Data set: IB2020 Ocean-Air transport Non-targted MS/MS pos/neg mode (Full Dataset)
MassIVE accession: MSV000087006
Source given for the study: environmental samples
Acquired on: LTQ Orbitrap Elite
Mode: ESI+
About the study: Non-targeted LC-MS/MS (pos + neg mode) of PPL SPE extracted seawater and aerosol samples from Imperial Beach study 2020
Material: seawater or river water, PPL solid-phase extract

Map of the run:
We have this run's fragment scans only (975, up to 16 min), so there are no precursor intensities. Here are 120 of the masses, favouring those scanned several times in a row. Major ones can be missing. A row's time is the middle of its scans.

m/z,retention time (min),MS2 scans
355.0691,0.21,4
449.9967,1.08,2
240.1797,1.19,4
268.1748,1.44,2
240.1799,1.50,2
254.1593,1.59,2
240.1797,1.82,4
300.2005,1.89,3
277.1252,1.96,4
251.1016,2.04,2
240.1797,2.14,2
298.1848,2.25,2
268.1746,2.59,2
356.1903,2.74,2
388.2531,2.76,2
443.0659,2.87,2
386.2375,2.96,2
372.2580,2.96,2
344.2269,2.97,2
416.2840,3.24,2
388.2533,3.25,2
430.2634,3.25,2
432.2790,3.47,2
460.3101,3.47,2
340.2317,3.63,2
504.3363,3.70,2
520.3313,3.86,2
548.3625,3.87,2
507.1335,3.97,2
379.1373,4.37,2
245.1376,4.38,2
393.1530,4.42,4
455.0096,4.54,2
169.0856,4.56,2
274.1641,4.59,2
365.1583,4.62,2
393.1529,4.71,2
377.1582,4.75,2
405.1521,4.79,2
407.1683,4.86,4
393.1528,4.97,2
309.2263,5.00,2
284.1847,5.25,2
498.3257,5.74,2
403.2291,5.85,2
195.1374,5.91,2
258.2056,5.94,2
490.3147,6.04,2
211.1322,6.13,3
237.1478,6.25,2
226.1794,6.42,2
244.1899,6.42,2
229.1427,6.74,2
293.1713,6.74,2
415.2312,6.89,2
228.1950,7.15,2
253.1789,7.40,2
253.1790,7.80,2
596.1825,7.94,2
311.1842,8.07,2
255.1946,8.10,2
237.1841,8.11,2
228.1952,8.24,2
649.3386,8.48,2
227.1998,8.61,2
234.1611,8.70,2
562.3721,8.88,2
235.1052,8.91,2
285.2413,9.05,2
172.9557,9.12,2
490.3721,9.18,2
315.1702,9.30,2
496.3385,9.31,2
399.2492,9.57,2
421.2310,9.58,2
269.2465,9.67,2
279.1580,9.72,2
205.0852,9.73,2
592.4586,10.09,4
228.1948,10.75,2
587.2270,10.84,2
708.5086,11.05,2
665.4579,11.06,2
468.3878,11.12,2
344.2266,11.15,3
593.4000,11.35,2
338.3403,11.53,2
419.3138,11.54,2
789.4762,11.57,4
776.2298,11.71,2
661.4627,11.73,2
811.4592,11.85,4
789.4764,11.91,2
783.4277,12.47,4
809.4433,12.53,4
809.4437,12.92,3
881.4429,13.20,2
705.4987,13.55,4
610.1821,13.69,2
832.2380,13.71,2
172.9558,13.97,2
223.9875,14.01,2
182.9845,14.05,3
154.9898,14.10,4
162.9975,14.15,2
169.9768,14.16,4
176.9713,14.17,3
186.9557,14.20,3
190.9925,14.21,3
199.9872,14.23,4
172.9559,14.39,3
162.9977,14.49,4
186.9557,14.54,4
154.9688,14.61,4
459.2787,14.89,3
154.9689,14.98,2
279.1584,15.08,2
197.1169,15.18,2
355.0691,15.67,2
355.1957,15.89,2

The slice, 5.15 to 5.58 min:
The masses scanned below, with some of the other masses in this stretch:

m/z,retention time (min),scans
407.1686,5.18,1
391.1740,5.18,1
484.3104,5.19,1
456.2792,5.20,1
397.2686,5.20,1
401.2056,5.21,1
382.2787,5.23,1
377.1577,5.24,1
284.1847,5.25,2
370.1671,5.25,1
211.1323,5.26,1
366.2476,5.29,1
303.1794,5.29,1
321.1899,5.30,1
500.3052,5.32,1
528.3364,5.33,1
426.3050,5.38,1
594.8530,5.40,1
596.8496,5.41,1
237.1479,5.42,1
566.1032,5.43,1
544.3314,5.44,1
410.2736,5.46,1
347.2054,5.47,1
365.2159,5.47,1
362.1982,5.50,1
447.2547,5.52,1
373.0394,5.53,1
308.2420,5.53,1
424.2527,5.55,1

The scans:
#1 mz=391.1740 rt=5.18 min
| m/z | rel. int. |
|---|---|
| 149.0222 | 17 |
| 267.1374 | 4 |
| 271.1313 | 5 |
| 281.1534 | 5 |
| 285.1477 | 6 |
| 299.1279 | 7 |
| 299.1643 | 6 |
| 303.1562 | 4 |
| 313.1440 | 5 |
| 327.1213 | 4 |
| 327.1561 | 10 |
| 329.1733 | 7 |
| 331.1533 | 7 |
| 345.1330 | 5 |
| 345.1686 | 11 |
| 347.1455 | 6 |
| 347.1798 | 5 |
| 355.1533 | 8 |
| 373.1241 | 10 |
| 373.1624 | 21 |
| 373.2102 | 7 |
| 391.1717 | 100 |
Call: Neutral losses: H2O to 373.1624, CH2O2 to 345.1686, CH2O2 + H2O to 327.1561. Composition C21H27O7+; not identified further.

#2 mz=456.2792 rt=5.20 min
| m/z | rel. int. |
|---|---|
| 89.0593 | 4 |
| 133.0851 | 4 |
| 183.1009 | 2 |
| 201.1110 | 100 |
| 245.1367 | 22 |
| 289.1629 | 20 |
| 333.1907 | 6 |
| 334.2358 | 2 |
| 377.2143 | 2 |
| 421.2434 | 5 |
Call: Likely formula C20H38O10 ([M+NH4]+, ion C20H42NO10+). Estimated probability 0.97.
Candidates for C20H38O10 [M+NH4]+, with the chance of each:
- O=C(O)CCCCCCC(=O)OCCOCCOCCOCCOCCOCCO (in silico): 18%
- other: 82%

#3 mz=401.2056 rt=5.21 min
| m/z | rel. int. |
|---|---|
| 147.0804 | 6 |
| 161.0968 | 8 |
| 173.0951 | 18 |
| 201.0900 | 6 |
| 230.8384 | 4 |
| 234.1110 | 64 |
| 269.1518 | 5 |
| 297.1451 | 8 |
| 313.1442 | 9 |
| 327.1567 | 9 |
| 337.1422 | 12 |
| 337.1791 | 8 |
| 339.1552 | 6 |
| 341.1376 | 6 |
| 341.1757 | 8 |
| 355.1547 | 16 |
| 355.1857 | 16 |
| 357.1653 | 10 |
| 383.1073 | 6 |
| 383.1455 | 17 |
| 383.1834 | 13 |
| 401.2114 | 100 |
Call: Ranked ion formulas (unconfirmed): C22H29N2O5+, score 0.13. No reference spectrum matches.

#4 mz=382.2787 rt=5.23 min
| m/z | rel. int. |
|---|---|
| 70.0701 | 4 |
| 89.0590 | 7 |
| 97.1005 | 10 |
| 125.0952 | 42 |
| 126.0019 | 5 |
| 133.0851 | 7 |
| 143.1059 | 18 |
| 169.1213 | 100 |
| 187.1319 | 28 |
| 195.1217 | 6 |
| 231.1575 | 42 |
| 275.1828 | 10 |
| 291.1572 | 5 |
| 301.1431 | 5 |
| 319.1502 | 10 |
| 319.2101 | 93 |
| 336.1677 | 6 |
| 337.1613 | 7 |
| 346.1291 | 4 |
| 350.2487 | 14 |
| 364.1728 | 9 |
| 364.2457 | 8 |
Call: Likely formula C18H36O7 ([M+NH4]+, ion C18H40NO7+). Estimated probability 0.84.

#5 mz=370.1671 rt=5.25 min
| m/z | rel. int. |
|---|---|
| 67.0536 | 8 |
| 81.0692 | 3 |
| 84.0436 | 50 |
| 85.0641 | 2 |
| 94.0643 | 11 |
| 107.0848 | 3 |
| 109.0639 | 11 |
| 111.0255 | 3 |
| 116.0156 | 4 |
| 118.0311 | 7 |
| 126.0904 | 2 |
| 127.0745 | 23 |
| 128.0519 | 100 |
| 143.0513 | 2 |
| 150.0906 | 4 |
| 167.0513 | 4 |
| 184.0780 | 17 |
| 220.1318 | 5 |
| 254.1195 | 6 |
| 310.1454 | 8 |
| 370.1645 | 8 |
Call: Likely formula C18H27NO5S ([M+H]+, ion C18H28NO5S+). Estimated probability 0.84.

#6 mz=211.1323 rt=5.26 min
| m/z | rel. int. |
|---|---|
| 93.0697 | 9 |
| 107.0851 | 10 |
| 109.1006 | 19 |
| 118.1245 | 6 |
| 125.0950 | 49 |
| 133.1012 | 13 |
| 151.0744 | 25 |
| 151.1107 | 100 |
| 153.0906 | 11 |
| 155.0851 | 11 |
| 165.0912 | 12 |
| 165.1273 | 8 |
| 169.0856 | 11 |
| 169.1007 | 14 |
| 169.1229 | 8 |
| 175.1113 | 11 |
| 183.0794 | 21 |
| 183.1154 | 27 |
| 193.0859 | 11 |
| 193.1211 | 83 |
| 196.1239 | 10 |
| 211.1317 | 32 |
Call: Neutral losses: H2O to 193.1211, 2 H2O to 175.1113, C2H6O to 165.0912, C2H4O2 to 151.1107. Likely formula C12H18O3 ([M+H]+, ion C12H19O3+). Estimated probability 0.71.

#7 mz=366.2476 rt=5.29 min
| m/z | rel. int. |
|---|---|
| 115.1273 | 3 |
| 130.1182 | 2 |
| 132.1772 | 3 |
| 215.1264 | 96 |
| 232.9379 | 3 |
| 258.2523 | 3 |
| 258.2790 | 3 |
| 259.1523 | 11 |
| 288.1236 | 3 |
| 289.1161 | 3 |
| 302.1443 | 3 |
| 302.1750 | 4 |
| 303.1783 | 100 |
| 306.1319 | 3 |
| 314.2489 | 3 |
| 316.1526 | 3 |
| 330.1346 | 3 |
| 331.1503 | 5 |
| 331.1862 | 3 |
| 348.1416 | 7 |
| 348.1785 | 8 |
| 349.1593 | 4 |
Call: Tentative composition C17H36NO7+. Another ion of the same compound would help confirm this.

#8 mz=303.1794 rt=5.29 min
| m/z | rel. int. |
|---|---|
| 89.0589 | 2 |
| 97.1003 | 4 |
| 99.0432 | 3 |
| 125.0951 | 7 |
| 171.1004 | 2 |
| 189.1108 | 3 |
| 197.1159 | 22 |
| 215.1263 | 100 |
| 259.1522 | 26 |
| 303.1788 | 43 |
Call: Composition C15H27O6+; not identified further. Estimated probability 0.96.

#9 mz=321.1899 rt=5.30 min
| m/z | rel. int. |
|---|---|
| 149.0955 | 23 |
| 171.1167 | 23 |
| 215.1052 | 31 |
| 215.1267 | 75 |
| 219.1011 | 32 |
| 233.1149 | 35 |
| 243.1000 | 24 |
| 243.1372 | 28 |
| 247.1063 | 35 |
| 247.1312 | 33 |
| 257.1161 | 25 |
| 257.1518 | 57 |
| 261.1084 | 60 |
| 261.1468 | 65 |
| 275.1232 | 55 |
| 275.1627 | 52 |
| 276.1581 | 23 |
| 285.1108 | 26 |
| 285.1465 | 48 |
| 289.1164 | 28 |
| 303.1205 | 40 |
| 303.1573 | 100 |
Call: Composition C15H29O7+; not identified further. Another ion of the same compound would help confirm this.

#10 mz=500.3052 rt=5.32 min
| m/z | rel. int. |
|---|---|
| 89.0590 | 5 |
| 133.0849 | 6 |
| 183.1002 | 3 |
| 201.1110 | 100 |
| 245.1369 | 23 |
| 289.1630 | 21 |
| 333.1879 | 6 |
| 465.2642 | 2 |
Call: Likely formula C22H42O11 ([M+NH4]+, ion C22H46NO11+). Estimated probability 0.88.

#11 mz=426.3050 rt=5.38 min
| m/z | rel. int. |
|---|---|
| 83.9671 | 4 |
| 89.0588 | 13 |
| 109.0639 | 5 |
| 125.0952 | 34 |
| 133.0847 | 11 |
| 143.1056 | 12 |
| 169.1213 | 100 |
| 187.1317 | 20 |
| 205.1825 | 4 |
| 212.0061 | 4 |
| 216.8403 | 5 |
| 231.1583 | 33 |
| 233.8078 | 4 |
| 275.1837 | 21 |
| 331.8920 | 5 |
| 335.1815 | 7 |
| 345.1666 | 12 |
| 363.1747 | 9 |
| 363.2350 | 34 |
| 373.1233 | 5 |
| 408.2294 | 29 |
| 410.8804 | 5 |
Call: Likely formula C20H40O8 ([M+NH4]+, ion C20H44NO8+). Estimated probability 0.84.

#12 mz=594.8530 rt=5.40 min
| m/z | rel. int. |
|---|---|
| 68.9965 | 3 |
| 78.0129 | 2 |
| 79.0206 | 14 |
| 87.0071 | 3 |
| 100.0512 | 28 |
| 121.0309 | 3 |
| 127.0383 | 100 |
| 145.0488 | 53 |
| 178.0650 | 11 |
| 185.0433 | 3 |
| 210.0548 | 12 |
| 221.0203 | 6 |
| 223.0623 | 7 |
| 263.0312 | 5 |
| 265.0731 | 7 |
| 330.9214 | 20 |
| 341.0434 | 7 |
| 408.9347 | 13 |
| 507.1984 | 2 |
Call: Low-mass fragments fit 145.0488 C6H9O4+, 127.0383 C6H7O3+. Formula: undetermined. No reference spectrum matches.

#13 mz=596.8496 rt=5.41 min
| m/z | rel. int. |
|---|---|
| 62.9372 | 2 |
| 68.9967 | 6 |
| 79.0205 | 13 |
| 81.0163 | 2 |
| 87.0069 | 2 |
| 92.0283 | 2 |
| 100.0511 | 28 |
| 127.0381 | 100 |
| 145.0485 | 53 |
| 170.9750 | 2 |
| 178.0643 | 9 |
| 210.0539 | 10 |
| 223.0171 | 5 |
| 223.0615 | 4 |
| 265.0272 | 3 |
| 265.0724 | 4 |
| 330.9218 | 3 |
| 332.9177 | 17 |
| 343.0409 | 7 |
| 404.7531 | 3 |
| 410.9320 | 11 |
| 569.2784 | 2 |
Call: Low-mass fragments fit 145.0485 C6H9O4+, 127.0381 C6H7O3+. Formula: undetermined. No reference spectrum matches.

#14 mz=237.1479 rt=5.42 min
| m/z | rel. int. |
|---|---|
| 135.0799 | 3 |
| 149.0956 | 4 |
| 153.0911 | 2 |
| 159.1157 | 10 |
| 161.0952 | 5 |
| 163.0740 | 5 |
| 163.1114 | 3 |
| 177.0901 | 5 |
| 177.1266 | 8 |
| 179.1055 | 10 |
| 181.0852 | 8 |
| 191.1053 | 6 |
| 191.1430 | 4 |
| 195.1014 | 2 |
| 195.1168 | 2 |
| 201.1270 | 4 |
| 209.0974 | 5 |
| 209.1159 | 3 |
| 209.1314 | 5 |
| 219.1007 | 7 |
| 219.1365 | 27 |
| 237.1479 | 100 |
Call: Neutral losses: H2O to 219.1365, C2H6O to 191.1053, C4H8 to 181.0852, C2H4O2 to 177.1266. Composition C14H21O3+; not identified further. This scan alone may not settle the call. Estimated probability 0.95.

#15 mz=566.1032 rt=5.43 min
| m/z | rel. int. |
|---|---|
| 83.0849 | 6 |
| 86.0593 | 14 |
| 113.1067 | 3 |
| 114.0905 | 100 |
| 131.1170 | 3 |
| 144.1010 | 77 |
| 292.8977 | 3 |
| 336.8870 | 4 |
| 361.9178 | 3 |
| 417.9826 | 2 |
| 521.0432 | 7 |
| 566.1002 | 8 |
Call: Low-mass fragments fit 144.1010 C7H14NO2+, 114.0905 C6H12NO+, 86.0593 C4H8NO+, 83.0849 C6H11+. Formula: undetermined. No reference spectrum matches.

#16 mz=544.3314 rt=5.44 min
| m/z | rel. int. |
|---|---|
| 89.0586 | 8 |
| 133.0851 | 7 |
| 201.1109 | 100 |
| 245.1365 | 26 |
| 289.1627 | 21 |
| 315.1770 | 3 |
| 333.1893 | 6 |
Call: Tentatively O=C(CCCCCCC(=O)OCCOCCOCCOCCO)OCCOCCOCCOCCO (C24H46O12, [M+NH4]+). Estimated probability 0.60.
Candidates for C24H46O12 [M+NH4]+, with the chance of each:
- O=C(CCCCCCC(=O)OCCOCCOCCOCCO)OCCOCCOCCOCCO: 60%
- other: 40%

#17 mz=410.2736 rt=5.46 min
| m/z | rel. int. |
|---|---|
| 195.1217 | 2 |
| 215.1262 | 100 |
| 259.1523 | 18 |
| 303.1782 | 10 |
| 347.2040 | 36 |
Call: Likely formula C19H36O8 ([M+NH4]+, ion C19H40NO8+). Estimated probability 0.87.

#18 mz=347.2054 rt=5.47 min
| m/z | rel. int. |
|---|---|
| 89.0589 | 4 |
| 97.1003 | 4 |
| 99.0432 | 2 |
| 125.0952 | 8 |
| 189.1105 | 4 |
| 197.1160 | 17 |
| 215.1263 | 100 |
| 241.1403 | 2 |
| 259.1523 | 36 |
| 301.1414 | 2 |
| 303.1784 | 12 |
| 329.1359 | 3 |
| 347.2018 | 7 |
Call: Likely formula C17H30O7 ([M+H]+, ion C17H31O7+). Estimated probability 0.86.
Candidates, with the chance of each:
- 1,4,7,10,13-pentaoxacyclodocosane-14,22-dione, O=C1CCCCCCCC(=O)OCCOCCOCCOCCO1 as [M+H]+: 48%
- bis[2-(2-hydroxyethoxy)ethyl] nonanedioate, O=C(CCCCCCCC(=O)OCCOCCO)OCCOCCO as [M+H-H2O]+: 10%
- other: 42%

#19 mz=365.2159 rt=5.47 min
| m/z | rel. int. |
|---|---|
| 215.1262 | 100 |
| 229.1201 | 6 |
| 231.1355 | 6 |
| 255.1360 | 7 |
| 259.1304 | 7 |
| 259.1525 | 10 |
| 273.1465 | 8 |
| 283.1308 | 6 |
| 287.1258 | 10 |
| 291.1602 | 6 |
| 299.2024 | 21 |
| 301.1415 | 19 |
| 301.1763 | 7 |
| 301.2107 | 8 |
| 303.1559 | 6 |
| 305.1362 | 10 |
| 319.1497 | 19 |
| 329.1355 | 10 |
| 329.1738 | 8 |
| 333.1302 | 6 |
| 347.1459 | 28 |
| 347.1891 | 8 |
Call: Likely formula C17H32O8 ([M+H]+, ion C17H33O8+). Estimated probability 0.92.
Candidates for C17H32O8 [M+H]+, with the chance of each:
- bis[2-(2-hydroxyethoxy)ethyl] nonanedioate, O=C(CCCCCCCC(=O)OCCOCCO)OCCOCCO: 15%
- O=C(O)CCCCCCCC(=O)OCCOCCOCCOCCO (in silico): 7%
- other: 78%

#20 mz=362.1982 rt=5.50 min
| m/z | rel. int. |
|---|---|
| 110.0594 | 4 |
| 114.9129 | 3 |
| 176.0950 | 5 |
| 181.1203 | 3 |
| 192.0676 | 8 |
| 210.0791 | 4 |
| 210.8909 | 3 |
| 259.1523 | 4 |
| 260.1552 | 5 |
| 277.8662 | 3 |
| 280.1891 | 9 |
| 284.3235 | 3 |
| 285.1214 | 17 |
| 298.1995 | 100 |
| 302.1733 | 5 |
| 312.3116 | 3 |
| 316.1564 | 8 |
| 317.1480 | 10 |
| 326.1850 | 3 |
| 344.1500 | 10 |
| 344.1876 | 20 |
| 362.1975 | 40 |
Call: Neutral losses: H2O to 344.1876. Tentative composition C17H32NO5S+. This scan alone may not settle the call. Estimated probability 0.79.

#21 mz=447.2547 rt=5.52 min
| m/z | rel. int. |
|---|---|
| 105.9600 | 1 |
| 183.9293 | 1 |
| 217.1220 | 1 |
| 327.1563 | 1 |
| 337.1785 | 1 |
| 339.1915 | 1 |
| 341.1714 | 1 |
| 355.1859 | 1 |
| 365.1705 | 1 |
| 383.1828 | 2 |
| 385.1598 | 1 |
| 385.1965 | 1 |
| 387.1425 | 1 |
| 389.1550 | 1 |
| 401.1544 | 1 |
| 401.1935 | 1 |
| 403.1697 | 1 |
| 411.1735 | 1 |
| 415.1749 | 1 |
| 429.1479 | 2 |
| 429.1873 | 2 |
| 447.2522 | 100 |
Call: Composition C20H40NaO9+; not identified further. Another ion of the same compound would help confirm this.

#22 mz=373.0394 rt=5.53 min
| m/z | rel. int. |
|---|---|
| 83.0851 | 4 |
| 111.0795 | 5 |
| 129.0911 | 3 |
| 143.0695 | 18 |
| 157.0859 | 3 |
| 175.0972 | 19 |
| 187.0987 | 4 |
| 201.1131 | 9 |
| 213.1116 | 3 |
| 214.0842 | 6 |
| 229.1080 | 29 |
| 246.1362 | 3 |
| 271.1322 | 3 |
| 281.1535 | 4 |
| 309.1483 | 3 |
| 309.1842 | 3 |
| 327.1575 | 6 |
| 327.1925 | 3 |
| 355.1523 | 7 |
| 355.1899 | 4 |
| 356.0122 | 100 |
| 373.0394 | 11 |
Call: Neutral losses: NH3 to 356.0122. Low-mass fragments fit 143.0695 C7H11O3+, 111.0795 C7H11O+. Ranked ion formulas (unconfirmed): C12H19N2NaO4PS2+, score 0.97. The first would be C12H19N2O4PS2 as [M+Na]+. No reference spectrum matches.

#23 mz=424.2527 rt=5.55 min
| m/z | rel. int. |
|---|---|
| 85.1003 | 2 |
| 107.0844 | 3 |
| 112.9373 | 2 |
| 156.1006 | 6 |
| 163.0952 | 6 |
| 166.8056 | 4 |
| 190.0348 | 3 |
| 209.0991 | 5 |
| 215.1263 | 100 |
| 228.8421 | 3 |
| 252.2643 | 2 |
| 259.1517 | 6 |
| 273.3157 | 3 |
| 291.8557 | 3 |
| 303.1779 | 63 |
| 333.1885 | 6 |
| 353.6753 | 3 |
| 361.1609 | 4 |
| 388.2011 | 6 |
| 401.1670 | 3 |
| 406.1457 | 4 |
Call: Low-mass fragments fit 163.0952 C7H15O4+, 156.1006 C8H14NO2+. Ranked ion formulas (unconfirmed): C19H38NO9+, score 0.67. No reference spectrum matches.

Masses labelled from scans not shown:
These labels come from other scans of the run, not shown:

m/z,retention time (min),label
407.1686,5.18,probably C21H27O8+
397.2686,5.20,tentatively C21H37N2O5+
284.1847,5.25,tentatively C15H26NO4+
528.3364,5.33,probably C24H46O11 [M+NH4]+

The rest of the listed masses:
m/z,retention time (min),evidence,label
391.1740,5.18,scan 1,probably C21H27O7+
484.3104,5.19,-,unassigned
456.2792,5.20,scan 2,probably C20H38O10 [M+NH4]+
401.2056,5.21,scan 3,unassigned
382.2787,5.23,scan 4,probably C18H36O7 [M+NH4]+
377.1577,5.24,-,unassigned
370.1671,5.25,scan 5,probably C18H27NO5S [M+H]+
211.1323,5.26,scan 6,probably C12H18O3 [M+H]+
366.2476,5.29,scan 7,"tentatively C17H36NO7+, in a PEG-type series, so probably a contaminant"
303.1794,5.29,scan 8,C15H27O6+
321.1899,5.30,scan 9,probably C15H29O7+
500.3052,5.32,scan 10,probably C22H42O11 [M+NH4]+
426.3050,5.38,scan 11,probably C20H40O8 [M+NH4]+
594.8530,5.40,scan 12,unassigned
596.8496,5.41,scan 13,unassigned
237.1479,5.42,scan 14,probably C14H21O3+
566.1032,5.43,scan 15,unassigned
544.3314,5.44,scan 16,"tentatively O=C(CCCCCCC(=O)OCCOCCOCCOCCO)OCCOCCOCCOCCO, C24H46O12 [M+NH4]+, usually a lab contaminant"
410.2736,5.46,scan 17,"probably C19H36O8 [M+NH4]+, in a PEG-type series, so probably a contaminant"
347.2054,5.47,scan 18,probably C17H30O7 [M+H]+
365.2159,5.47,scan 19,probably C17H32O8 [M+H]+
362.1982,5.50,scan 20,tentatively C17H32NO5S+
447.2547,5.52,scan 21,probably C20H40NaO9+
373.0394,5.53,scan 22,unassigned
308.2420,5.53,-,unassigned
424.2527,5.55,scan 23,unassigned